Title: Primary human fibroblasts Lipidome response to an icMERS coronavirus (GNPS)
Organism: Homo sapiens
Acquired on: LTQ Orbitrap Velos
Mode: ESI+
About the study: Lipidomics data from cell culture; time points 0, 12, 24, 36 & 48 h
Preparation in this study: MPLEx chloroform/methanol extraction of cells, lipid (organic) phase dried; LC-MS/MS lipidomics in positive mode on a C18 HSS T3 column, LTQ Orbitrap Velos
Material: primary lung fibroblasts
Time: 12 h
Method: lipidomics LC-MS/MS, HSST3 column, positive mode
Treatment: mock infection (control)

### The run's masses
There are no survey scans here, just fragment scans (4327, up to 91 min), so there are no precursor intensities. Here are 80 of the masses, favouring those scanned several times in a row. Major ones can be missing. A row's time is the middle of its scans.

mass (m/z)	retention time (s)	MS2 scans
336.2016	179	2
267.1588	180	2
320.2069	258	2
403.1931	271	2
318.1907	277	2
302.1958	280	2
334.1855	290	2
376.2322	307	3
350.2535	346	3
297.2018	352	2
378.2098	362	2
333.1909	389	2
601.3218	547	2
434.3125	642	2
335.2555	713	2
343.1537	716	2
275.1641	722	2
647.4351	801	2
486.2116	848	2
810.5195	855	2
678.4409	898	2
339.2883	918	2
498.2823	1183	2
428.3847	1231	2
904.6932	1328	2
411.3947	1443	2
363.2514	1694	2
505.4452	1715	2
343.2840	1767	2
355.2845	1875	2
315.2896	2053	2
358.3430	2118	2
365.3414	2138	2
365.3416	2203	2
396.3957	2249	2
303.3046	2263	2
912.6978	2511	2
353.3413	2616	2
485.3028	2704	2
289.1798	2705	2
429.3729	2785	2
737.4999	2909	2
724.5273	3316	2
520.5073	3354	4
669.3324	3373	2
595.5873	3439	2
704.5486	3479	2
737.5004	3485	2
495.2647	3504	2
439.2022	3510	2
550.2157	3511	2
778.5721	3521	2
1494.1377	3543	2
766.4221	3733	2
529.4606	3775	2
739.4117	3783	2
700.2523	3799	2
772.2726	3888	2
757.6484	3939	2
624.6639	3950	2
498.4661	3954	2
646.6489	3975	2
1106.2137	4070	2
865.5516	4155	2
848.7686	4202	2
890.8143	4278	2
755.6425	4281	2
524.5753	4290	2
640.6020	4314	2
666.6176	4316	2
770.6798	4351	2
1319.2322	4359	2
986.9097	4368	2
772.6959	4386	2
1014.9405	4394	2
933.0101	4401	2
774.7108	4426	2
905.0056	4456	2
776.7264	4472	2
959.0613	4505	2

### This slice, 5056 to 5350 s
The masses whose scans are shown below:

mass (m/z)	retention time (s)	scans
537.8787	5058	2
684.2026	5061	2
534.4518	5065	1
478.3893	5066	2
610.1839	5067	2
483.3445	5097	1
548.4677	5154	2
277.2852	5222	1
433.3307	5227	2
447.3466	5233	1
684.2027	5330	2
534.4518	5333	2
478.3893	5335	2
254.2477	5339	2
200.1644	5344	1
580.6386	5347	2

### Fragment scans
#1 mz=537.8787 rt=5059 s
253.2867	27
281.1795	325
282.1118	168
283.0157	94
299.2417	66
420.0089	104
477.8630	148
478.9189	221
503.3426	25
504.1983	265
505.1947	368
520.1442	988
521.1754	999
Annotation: Reads as inorganic or metal-containing ion. A better scan would help confirm this. Estimated probability 0.78.

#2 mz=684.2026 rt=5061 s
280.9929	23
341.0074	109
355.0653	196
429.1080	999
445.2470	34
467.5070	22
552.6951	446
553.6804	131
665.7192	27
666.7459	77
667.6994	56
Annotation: Reads as siloxane background ion. A better scan would help confirm this. Estimated probability 0.93.

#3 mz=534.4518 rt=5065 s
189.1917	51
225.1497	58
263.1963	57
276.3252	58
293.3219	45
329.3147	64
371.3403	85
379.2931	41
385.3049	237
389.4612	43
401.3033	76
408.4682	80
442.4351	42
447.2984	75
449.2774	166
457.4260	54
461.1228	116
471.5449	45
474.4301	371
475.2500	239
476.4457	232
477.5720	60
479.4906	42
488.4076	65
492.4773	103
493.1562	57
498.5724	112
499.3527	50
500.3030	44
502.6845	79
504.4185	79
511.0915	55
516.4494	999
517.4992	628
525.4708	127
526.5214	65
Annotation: Tentative composition C33H60NO4+. A better scan would help confirm this.

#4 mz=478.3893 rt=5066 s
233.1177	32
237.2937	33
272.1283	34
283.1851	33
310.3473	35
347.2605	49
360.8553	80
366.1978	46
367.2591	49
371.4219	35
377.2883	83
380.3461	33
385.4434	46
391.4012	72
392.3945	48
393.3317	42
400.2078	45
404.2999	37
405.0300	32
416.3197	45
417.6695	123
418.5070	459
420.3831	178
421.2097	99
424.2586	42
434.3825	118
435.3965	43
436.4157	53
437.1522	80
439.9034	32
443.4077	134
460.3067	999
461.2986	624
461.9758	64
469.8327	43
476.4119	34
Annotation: Tentative composition C29H52NO4+. Some main peaks are unassigned, so the spectrum may be mixed.

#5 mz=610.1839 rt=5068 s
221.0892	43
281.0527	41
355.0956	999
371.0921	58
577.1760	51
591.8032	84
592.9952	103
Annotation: Reads as siloxane background ion. A better scan would help confirm this. Estimated probability 0.93.

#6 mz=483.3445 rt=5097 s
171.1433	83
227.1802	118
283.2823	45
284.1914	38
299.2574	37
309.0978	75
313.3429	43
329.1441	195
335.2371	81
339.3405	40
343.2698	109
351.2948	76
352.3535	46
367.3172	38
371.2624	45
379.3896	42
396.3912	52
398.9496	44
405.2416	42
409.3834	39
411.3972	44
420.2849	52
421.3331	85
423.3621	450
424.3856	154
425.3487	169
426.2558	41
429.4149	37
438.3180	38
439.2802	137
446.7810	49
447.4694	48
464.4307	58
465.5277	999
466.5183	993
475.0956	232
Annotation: Tentative composition C29H48NaO4+. Another ion of the same compound would help confirm this.

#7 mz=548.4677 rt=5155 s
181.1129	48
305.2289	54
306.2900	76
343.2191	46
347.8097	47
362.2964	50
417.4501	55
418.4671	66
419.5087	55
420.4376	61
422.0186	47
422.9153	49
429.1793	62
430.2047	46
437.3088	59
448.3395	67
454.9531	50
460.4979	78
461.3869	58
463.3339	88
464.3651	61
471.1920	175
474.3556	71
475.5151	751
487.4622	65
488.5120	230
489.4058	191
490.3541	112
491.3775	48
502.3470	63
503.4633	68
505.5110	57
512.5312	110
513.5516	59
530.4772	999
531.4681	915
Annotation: Tentative composition C34H62NO4+.

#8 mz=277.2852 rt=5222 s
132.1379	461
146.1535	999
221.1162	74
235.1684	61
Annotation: By mass alone: 146.1535 C8H20NO+, 132.1379 C7H18NO+.

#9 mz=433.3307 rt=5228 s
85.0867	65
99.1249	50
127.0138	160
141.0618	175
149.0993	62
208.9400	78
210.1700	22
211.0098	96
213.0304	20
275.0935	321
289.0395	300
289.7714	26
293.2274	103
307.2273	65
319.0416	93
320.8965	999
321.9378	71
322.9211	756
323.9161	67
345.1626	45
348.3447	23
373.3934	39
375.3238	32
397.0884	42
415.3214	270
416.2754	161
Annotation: Tentative composition C27H45O4+. Some main peaks are unassigned, so the spectrum may be mixed.

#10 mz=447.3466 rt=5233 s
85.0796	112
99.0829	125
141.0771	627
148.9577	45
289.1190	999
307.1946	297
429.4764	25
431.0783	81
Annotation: Tentative composition C28H47O4+. Some main peaks are unassigned, so the spectrum may be mixed.

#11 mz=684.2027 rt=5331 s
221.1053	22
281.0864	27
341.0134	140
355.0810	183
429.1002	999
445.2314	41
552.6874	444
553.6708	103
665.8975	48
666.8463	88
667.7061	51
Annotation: Reads as siloxane background ion. A better scan would help confirm this. Estimated probability 0.93.

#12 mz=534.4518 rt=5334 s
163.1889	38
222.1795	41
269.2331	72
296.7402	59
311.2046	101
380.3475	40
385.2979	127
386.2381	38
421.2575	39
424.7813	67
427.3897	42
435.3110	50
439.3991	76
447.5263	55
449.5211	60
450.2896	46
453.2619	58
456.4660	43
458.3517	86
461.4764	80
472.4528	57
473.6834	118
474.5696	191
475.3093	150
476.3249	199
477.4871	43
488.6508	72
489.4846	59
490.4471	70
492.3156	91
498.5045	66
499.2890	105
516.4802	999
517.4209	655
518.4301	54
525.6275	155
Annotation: Tentative composition C33H60NO4+.

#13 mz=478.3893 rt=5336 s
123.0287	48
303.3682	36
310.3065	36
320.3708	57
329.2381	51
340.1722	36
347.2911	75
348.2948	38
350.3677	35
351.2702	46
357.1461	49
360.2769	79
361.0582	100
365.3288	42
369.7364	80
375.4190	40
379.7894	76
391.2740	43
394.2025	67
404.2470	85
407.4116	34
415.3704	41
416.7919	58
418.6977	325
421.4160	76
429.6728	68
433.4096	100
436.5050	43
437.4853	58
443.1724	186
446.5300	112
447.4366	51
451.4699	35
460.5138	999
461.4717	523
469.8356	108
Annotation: Tentative composition C29H52NO4+. Some main peaks are unassigned, so the spectrum may be mixed.

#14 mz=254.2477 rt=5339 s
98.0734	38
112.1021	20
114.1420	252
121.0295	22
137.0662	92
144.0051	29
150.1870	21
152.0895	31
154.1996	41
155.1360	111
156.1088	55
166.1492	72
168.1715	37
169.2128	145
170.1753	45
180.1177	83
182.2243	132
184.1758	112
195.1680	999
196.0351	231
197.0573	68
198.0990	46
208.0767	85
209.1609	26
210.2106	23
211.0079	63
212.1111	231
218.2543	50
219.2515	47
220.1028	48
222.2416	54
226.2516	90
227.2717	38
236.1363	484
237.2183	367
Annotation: Tentative composition C16H32NO+. Some main peaks are unassigned, so the spectrum may be mixed.

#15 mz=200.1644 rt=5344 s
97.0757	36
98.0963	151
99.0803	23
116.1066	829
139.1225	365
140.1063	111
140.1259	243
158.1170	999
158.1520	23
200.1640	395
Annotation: Likely formula C11H21NO2 ([M+H]+, ion C11H22NO2+). Estimated probability 0.74.
Peak assignments: 98.0963: C6H12N+ (C5H10O2 lost) | 116.1066: C6H14NO+ (C5H8O lost) | 140.1063: C8H14NO+ (C3H8O lost) | 158.1170: C8H16NO2+ (C3H6 lost) | 200.1640: C11H22NO2+ precursor

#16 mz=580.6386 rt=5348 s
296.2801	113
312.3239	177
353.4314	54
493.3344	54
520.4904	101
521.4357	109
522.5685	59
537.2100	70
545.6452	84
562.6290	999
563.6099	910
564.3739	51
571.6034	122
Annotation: Composition C39H82NO+; not identified further. Estimated probability 0.93.
Peak assignments: 312.3239: C20H42NO+ | 562.6290: C39H80N+ (H2O lost) | 563.6099: C39H79O+ (NH3 lost)

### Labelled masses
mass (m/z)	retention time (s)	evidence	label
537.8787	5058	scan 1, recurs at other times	probably an inorganic or metal-containing ion (perhaps background, or a peak's tail)
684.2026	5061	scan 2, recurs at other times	probably a siloxane background ion (perhaps background, or a peak's tail)
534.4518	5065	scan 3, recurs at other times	tentatively C33H60NO4+ (perhaps background, or a peak's tail)
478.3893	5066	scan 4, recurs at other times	tentatively C29H52NO4+ (the spectrum may be mixed) (perhaps background, or a peak's tail)
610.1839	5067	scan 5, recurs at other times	probably a siloxane background ion (perhaps background, or a peak's tail)
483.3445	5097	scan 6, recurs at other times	tentatively C29H48NaO4+ (perhaps background, or a peak's tail)
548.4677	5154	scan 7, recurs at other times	tentatively C34H62NO4+ (perhaps background, or a peak's tail)
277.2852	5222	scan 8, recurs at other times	no label (perhaps background, or a peak's tail)
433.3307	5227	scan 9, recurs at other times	tentatively C27H45O4+ (the spectrum may be mixed) (perhaps background, or a peak's tail)
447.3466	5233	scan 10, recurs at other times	tentatively C28H47O4+ (the spectrum may be mixed) (perhaps background, or a peak's tail)
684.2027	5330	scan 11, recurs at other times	probably a siloxane background ion (perhaps background, or a peak's tail)
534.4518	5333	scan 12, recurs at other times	tentatively C33H60NO4+ (perhaps background, or a peak's tail)
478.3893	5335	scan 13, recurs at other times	tentatively C29H52NO4+ (the spectrum may be mixed) (perhaps background, or a peak's tail)
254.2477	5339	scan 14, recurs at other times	tentatively C16H32NO+ (the spectrum may be mixed) (perhaps background, or a peak's tail)
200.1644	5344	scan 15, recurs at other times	probably C11H21NO2 [M+H]+ (perhaps background, or a peak's tail)
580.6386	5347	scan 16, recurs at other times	C39H82NO+ (perhaps background, or a peak's tail)